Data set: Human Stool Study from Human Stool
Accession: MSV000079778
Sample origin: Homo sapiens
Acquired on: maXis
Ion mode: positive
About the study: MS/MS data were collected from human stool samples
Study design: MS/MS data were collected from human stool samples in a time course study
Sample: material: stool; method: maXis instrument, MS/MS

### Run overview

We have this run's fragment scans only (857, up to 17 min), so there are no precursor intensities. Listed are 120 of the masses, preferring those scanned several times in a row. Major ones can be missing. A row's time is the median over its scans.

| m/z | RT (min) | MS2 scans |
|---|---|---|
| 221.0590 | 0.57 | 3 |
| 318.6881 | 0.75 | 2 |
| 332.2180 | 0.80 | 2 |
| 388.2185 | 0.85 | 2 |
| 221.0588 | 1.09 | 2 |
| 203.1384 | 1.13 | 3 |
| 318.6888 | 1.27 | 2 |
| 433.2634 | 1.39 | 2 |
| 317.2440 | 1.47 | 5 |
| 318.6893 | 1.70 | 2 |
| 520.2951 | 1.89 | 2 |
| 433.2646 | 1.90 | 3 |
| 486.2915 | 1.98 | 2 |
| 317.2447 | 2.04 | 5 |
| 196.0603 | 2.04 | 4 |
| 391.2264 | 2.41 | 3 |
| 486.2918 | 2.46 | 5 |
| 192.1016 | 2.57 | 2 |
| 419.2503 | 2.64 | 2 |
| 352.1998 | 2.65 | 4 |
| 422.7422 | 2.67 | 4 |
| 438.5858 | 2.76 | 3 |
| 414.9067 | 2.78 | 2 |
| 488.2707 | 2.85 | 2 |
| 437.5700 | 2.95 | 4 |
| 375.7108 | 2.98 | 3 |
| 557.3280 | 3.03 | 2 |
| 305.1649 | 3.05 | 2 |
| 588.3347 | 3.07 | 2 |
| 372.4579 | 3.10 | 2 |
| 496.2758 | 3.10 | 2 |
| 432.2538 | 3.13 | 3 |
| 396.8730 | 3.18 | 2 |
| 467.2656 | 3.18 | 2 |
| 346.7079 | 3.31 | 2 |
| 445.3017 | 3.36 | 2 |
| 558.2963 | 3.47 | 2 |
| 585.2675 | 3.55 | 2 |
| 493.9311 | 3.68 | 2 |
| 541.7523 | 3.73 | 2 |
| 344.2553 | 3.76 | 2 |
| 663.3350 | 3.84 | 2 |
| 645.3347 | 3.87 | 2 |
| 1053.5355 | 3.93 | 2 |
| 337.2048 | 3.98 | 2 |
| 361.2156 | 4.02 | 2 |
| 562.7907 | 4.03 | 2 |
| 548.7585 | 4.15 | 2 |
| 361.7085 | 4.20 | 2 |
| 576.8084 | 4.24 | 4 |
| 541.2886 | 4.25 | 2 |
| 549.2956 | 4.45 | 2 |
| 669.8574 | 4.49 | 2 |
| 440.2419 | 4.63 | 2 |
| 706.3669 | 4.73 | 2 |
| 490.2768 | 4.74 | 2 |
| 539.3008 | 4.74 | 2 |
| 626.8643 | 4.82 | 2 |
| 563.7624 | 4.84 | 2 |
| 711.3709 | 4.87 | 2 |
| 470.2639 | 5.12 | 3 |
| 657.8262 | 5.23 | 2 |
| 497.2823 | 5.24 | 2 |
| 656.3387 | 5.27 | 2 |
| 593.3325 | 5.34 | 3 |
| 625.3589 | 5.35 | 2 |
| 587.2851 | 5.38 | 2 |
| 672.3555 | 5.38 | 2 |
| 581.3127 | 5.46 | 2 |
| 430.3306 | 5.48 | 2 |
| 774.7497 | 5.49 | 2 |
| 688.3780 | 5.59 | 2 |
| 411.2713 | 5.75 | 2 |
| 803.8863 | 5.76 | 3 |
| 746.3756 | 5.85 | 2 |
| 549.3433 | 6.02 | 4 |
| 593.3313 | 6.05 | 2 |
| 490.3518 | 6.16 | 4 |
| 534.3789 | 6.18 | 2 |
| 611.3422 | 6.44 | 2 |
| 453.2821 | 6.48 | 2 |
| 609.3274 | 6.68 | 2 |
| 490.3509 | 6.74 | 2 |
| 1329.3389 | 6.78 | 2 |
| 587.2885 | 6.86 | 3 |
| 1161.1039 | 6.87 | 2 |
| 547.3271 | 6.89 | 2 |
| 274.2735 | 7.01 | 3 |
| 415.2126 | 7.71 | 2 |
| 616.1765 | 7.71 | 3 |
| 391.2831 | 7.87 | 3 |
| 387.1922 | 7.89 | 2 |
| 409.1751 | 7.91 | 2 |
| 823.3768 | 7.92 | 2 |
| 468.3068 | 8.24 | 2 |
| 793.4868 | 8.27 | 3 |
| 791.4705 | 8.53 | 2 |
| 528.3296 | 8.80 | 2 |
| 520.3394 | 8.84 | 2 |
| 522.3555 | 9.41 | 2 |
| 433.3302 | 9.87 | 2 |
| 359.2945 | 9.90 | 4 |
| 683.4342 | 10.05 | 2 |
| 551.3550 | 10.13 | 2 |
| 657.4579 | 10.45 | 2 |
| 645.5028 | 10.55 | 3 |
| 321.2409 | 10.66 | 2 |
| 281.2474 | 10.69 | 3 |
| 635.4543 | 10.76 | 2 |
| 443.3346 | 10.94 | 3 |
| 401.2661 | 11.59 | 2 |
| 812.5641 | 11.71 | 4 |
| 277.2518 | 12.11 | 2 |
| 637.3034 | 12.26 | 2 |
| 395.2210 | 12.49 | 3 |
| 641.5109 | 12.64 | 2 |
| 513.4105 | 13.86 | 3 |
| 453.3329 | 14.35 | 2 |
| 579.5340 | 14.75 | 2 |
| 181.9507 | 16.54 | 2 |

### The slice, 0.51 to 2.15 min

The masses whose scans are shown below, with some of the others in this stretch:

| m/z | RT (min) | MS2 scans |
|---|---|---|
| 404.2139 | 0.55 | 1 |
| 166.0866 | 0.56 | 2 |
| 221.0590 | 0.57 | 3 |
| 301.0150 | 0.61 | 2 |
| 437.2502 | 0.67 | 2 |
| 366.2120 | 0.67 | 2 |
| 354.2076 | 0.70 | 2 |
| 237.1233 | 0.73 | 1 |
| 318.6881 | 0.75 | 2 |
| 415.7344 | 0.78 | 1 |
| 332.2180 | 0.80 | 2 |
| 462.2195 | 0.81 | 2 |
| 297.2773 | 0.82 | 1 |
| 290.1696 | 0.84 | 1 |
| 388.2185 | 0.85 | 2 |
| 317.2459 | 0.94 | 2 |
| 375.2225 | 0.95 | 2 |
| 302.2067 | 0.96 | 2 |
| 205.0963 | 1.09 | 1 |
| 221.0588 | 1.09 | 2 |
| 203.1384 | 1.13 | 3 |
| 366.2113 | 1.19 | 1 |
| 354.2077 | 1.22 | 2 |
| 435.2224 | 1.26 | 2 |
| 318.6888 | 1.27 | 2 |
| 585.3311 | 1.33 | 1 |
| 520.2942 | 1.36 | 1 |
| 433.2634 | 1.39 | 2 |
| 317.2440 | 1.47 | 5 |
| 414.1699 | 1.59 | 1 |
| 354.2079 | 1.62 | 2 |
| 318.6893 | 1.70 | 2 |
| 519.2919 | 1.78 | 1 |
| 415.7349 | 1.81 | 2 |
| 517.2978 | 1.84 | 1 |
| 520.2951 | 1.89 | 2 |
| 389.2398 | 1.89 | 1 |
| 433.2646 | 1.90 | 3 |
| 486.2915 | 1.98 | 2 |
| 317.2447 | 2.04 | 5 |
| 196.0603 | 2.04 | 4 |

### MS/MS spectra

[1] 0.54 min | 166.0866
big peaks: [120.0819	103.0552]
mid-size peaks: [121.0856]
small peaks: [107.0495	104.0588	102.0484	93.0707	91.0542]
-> Putatively Phenylalanine (C9H11NO2, [M+H]+): NC(Cc1ccccc1)C(=O)O.
Fragment ions: 91.0542 C7H7+ benzyl/tropylium; 93.0707 C7H9+ (*Cc1ccccc1); 103.0552 C8H7+; 107.0495 C7H7O+; 120.0819 C8H10N+ phenylalanine immonium

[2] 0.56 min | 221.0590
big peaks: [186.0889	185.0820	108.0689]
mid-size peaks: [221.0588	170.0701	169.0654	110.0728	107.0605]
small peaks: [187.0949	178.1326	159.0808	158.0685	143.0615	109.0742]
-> Ion C10H10ClN4+, likely [M+H]+ of C10H9ClN4; structure open.
Fragment ions: 107.0605 C6H7N2+; 143.0615 C9H7N2+; 170.0701 C10H8N3+; 185.0820 C10H9N4+; 221.0588 precursor
Chance of each structure for C10H9ClN4 [M+H]+: 4-N-(6-chloropyridazin-3-yl)benzene-1,4-diamine, Nc1ccc(Nc2ccc(Cl)nn2)cc1 0.22; something else 0.78

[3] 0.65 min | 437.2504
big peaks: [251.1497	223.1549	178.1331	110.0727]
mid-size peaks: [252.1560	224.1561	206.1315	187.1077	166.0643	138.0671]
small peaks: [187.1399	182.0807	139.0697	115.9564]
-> Ion C20H33N6O5+, likely [M+H]+ of C20H32N6O5; structure open.
Fragment ions: 138.0671 C6H8N3O+; 166.0643 C12H8N+; 178.1331 C10H16N3+; 182.0807 C9H12NO3+; 187.1077 C8H15N2O3+; 251.1497 C12H19N4O2+
Chance of each structure for C20H32N6O5 [M+H]+: CCC(C)C(NC(=O)C(N)Cc1cnc[nH]1)C(=O)N1CCCC1C(=O)NC(C)C(=O)O (in silico) 0.09; CC(C)CC(NC(=O)C(N)Cc1cnc[nH]1)C(=O)N1CCCC1C(=O)NC(C)C(=O)O (in silico) 0.04; something else 0.87

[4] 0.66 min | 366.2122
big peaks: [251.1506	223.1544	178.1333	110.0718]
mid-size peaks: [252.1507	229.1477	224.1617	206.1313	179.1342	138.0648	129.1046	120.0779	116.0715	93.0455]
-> Tentatively CC(C)CC(NC(=O)C(N)Cc1cnc[nH]1)C(=O)N1CCCC1C(=O)O or a related isomer (C17H27N5O4, [M+H]+). Class: Carboxylic acids and derivatives.
Fragment ions: 93.0455 C5H5N2+; 110.0718 C5H8N3+; 116.0715 C5H10NO2+; 120.0779 C3H10N3O2+; 138.0648 C6H8N3O+; 178.1333 C10H16N3+; 223.1544 C11H19N4O+; 224.1617 C8H22N3O4+; 229.1477 C13H17N4+; 251.1506 C12H19N4O2+; 252.1507 C16H18N3+
Chance of each structure for C17H27N5O4 [M+H]+: CC(C)CC(NC(=O)C(N)Cc1cnc[nH]1)C(=O)N1CCCC1C(=O)O 0.44; CCC(C)C(NC(=O)C(N)Cc1cnc[nH]1)C(=O)N1CCCC1C(=O)O 0.16; something else 0.40

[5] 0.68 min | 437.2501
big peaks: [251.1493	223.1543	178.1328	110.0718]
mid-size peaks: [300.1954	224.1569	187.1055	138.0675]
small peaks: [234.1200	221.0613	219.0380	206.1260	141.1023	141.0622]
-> Ion C20H33N6O5+, likely [M+H]+ of C20H32N6O5; structure open.
Fragment ions: 110.0718 C5H8N3+; 141.1023 C7H13N2O+; 178.1328 C10H16N3+; 206.1260 C6H16N5O3+; 234.1200 C7H16N5O4+
Chance of each structure for C20H32N6O5 [M+H]+: CCC(C)C(NC(=O)C(N)Cc1cnc[nH]1)C(=O)N1CCCC1C(=O)NC(C)C(=O)O (in silico) 0.09; CC(C)CC(NC(=O)C(N)Cc1cnc[nH]1)C(=O)N1CCCC1C(=O)NC(C)C(=O)O (in silico) 0.04; something else 0.87

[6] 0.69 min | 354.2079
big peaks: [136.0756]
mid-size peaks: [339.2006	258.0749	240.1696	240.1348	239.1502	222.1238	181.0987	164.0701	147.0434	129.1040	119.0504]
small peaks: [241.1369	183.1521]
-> No annotation.

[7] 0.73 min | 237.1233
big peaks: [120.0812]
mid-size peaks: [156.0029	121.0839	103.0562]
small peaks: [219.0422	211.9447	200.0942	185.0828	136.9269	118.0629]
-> Ion C12H17N2O3+, likely [M+H]+ of C12H16N2O3; structure open. Class: Carboxylic acids and derivatives.
Fragment ions: 103.0562 C8H7+; 120.0812 C8H10N+

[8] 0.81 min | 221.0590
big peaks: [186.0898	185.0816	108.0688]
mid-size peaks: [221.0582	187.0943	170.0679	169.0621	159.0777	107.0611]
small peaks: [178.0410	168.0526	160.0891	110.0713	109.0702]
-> Ion C10H10ClN4+, likely [M+H]+ of C10H9ClN4; structure open.
Fragment ions: 107.0611 C6H7N2+; 185.0816 C10H9N4+; 221.0582 precursor
Chance of each structure for C10H9ClN4 [M+H]+: 4-N-(6-chloropyridazin-3-yl)benzene-1,4-diamine, Nc1ccc(Nc2ccc(Cl)nn2)cc1 0.28; 4-N-(5-chloropyrimidin-2-yl)benzene-1,4-diamine, Nc1ccc(Nc2ncc(Cl)cn2)cc1 0.04; Nc1ccc(Nc2nccc(Cl)n2)cc1 (in silico) 0.03; something else 0.65

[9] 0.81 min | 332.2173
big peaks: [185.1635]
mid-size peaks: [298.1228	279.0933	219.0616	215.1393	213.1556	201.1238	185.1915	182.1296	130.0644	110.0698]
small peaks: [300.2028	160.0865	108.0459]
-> Candidate ion formulas, none certain: C15H30N3O5+, score 0.11.

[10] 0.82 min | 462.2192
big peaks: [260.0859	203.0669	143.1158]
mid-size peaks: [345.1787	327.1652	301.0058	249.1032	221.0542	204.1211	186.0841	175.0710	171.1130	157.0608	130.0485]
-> Not annotated.

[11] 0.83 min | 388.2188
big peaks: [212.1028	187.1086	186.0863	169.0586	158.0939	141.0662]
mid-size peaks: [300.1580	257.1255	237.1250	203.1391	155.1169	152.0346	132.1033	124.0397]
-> Ion C16H30N5O6+, likely [M+H]+ of C16H29N5O6; structure open.
Fragment ions: 124.0397 C6H6NO2+; 132.1033 C6H14NO2+; 141.0662 C6H9N2O2+; 152.0346 C7H6NO3+; 186.0863 C7H12N3O3+; 187.1086 C8H15N2O3+; 203.1391 C9H19N2O3+; 212.1028 C9H14N3O3+; 237.1250 C12H17N2O3+; 257.1255 C10H17N4O4+

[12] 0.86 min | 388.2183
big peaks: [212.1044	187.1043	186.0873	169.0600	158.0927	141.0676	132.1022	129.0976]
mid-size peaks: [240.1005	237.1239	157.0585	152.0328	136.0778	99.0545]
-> Ion C16H30N5O6+, likely [M+H]+ of C16H29N5O6; structure open.
Fragment ions: 99.0545 C4H7N2O+; 132.1022 C6H14NO2+; 141.0676 C6H9N2O2+; 158.0927 C6H12N3O2+; 169.0600 C7H9N2O3+; 186.0873 C7H12N3O3+; 212.1044 C9H14N3O3+; 237.1239 C12H17N2O3+

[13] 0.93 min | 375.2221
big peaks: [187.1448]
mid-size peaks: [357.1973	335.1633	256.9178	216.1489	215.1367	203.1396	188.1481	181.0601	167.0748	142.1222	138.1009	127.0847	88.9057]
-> Candidate ion formulas, none certain: C16H31N4O6+, score 0.13.

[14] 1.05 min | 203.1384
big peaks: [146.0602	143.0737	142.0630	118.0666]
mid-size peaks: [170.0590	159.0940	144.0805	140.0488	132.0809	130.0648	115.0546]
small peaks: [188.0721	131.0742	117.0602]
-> Ion formula C9H19N2O3+; adduct and structure open. Much of the strong signal is not assigned to this ion.

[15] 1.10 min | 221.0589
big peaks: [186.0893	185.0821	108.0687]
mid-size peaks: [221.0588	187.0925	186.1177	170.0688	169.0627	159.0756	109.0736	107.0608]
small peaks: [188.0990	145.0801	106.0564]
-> Ion C10H10ClN4+, likely [M+H]+ of C10H9ClN4; structure open. A better scan would help confirm this.
Fragment ions: 107.0608 C6H7N2+; 185.0821 C10H9N4+; 221.0588 precursor
Chance of each structure for C10H9ClN4 [M+H]+: 4-N-(6-chloropyridazin-3-yl)benzene-1,4-diamine, Nc1ccc(Nc2ccc(Cl)nn2)cc1 0.26; 4-N-(5-chloropyrimidin-2-yl)benzene-1,4-diamine, Nc1ccc(Nc2ncc(Cl)cn2)cc1 0.04; Nc1ccc(Nc2nccc(Cl)n2)cc1 (in silico) 0.03; something else 0.67

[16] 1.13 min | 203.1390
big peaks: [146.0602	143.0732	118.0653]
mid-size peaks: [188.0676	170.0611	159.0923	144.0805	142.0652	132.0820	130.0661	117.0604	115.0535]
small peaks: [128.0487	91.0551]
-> Tentatively Ala-Leu, CC(C)CC(NC(=O)C(C)N)C(=O)O or a related isomer (C9H18N2O3, [M+H]+). Much of the strong signal is not assigned to this ion.

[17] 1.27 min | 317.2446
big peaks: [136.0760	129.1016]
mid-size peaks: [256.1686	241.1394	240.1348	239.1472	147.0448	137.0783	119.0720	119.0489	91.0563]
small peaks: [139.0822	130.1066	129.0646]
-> Candidate ion formulas, none certain: C16H33N2O4+, score 0.08.

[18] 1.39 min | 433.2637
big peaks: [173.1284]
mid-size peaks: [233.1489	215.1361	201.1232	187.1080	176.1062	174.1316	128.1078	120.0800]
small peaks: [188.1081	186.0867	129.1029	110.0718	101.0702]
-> Ion C19H37N4O7+, likely [M+H]+ of C19H36N4O7; structure open.
Fragment ions: 101.0702 C4H9N2O+; 110.0718 C5H8N3+; 120.0800 C8H10N+; 128.1078 C7H14NO+; 173.1284 C8H17N2O2+; 176.1062 C11H14NO+; 186.0867 C7H12N3O3+; 187.1080 C8H15N2O3+; 188.1081 C12H14NO+; 201.1232 C9H17N2O3+; 233.1489 C10H21N2O4+

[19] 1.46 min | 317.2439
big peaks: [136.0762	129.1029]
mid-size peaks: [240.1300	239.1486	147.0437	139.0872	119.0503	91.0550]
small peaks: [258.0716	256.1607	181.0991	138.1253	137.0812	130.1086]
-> Candidate ion formulas, none certain: C16H33N2O4+, score 0.37.

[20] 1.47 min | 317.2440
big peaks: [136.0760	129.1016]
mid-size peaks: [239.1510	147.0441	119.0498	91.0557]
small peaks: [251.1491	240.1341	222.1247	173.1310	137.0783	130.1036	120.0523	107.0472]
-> Candidate ion formulas, none certain: C16H33N2O4+, score 0.25.

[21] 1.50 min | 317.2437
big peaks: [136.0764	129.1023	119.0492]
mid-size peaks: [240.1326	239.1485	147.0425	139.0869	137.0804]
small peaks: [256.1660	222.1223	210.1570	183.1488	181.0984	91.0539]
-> Candidate ion formulas, none certain: C16H33N2O4+, score 0.16.

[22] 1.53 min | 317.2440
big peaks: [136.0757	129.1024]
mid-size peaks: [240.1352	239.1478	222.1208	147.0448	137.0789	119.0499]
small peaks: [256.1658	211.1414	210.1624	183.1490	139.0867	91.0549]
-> Candidate ion formulas, none certain: C16H33N2O4+, score 0.13.

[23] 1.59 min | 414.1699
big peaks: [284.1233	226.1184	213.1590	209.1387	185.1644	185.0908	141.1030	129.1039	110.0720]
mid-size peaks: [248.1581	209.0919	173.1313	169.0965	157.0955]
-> Candidate ion formulas, none certain: C18H28N3O6S+, score 0.13.

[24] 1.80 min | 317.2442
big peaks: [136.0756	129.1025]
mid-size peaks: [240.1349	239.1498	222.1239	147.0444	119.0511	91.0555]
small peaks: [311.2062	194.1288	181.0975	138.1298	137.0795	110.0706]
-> Candidate ion formulas, none certain: C16H33N2O4+, score 0.25.

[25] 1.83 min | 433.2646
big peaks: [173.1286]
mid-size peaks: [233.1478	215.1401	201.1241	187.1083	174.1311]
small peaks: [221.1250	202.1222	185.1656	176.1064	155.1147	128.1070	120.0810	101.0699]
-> Ion C19H37N4O7+, likely [M+H]+ of C19H36N4O7; structure open.
Fragment ions: 101.0699 C4H9N2O+; 120.0810 C8H10N+; 128.1070 C7H14NO+; 173.1286 C8H17N2O2+; 176.1064 C11H14NO+; 185.1656 C10H21N2O+; 187.1083 C8H15N2O3+; 201.1241 C9H17N2O3+; 202.1222 C13H16NO+; 215.1401 C10H19N2O3+; 221.1250 C7H17N4O4+; 233.1478 C10H21N2O4+

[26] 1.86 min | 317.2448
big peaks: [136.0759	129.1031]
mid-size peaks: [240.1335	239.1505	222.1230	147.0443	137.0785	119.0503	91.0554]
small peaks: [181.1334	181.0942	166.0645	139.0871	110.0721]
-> Candidate ion formulas, none certain: C16H33N2O4+, score 0.13.

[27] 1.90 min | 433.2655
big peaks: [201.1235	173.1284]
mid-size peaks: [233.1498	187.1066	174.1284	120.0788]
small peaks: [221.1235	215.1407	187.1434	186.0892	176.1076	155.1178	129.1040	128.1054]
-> Ion C19H37N4O7+, likely [M+H]+ of C19H36N4O7; structure open.
Fragment ions: 155.1178 C8H15N2O+; 173.1284 C8H17N2O2+; 174.1284 C12H16N+; 176.1076 C11H14NO+; 187.1066 C8H15N2O3+; 187.1434 C9H19N2O2+; 201.1235 C9H17N2O3+; 221.1235 C7H17N4O4+; 233.1498 C10H21N2O4+

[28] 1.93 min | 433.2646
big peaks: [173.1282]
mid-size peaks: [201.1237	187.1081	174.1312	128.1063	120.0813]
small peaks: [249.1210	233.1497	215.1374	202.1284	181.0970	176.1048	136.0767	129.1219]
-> Ion C19H37N4O7+, likely [M+H]+ of C19H36N4O7; structure open.
Fragment ions: 120.0813 C8H10N+; 128.1063 C7H14NO+; 136.0767 C8H10NO+; 173.1282 C8H17N2O2+; 181.0970 C9H13N2O2+; 187.1081 C8H15N2O3+; 201.1237 C9H17N2O3+; 215.1374 C10H19N2O3+; 233.1497 C10H21N2O4+; 249.1210 C8H17N4O5+

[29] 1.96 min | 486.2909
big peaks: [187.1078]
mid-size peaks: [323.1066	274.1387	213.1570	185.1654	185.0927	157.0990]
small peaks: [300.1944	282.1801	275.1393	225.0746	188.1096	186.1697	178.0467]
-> Ion C22H40N5O7+, likely [M+H]+ of C22H39N5O7; structure open.
Fragment ions: 157.0990 C7H13N2O2+; 178.0467 C4H8N3O5+; 185.0927 C8H13N2O3+; 185.1654 C10H21N2O+; 187.1078 C8H15N2O3+

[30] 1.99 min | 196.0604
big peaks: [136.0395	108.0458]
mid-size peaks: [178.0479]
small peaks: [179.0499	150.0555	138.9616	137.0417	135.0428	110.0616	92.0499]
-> C9H9NO4, [M+H]+: N-Acetyl Mesalazine or an isomer (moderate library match). CC(=O)Nc1ccc(O)c(C(=O)O)c1.
Fragment ions: 108.0458 C6H6NO+; 136.0395 C7H6NO2+; 150.0555 C8H8NO2+; 178.0479 C9H8NO3+

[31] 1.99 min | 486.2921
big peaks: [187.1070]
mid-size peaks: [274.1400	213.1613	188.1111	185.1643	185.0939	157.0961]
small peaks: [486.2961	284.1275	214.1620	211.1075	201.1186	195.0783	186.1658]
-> Ion C22H40N5O7+, likely [M+H]+ of C22H39N5O7; structure open.
Fragment ions: 185.0939 C8H13N2O3+; 185.1643 C10H21N2O+; 187.1070 C8H15N2O3+; 211.1075 C10H15N2O3+; 213.1613 C11H21N2O2+; 274.1400 C11H20N3O5+; 284.1275 C12H18N3O5+; 486.2961 precursor

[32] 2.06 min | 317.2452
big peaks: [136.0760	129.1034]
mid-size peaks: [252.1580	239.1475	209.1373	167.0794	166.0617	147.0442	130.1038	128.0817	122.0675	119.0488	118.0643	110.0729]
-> Candidate ion formulas, none certain: C16H33N2O4+, score 0.10.

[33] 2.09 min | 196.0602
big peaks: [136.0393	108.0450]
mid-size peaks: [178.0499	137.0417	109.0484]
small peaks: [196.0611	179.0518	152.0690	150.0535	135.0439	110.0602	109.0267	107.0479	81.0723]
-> C9H9NO4, [M+H]+: N-Acetyl Mesalazine or an isomer (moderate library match). N(C(C)=O)c1ccc(O)c(C(=O)O)c1.
Fragment ions: 108.0450 C6H6NO+; 110.0602 C6H8NO+; 136.0393 C7H6NO2+; 150.0535 C8H8NO2+; 152.0690 C8H10NO2+; 178.0499 C9H8NO3+; 196.0611 precursor

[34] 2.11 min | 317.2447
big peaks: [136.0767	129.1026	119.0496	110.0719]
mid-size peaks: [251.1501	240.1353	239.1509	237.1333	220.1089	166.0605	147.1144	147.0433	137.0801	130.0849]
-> Candidate ion formulas, none certain: C16H33N2O4+, score 0.13.

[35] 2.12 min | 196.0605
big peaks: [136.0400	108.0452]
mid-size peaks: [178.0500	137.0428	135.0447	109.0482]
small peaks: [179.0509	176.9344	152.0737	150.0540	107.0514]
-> Ion formula C9H10NO4+; adduct and structure open. Class: Benzene and substituted derivatives.
Fragment ions: 108.0452 C6H6NO+; 135.0447 C8H7O2+; 136.0400 C7H6NO2+; 150.0540 C8H8NO2+; 178.0500 C9H8NO3+

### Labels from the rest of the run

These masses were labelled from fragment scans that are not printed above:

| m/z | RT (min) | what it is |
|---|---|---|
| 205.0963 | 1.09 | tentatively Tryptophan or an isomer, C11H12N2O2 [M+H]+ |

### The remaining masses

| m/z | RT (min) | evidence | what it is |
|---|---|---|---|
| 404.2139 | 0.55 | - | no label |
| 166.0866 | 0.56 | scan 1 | putatively Phenylalanine, C9H11NO2 [M+H]+ |
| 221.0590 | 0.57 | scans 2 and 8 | probably C10H9ClN4 [M+H]+ |
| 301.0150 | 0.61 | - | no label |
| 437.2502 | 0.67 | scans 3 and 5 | probably C20H32N6O5 [M+H]+ |
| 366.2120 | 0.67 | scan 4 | tentatively CC(C)CC(NC(=O)C(N)Cc1cnc[nH]1)C(=O)N1CCCC1C(=O)O or an isomer, C17H27N5O4 [M+H]+ |
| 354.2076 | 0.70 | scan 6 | no label |
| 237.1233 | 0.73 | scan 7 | probably C12H16N2O3 [M+H]+ |
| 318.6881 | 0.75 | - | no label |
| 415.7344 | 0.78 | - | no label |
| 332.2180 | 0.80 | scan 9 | no label |
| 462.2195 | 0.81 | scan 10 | no label |
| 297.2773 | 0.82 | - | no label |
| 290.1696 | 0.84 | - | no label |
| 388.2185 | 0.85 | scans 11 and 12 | probably C16H29N5O6 [M+H]+ |
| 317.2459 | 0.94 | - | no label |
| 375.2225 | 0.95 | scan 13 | no label |
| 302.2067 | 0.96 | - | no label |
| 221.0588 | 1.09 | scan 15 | probably C10H9ClN4 [M+H]+ |
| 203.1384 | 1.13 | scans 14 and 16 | tentatively Ala-Leu or an isomer, C9H18N2O3 [M+H]+ (the spectrum may be mixed) |
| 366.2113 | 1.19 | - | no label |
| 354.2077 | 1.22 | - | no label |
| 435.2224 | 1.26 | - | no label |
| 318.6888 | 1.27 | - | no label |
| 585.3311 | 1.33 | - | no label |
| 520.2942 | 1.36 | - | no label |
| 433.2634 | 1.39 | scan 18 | probably C19H36N4O7 [M+H]+ |
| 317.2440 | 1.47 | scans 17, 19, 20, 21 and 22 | no label |
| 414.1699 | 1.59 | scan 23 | no label |
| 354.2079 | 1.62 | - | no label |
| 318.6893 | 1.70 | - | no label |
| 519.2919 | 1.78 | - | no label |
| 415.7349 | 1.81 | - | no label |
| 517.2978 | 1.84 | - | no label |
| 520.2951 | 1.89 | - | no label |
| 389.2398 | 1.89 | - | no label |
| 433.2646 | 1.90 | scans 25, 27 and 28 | probably C19H36N4O7 [M+H]+ |
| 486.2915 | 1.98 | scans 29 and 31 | probably C22H39N5O7 [M+H]+ |
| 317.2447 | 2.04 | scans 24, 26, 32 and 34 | no label |
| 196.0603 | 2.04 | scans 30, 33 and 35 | tentatively N-Acetyl Mesalazine or an isomer, C9H9NO4 [M+H]+ |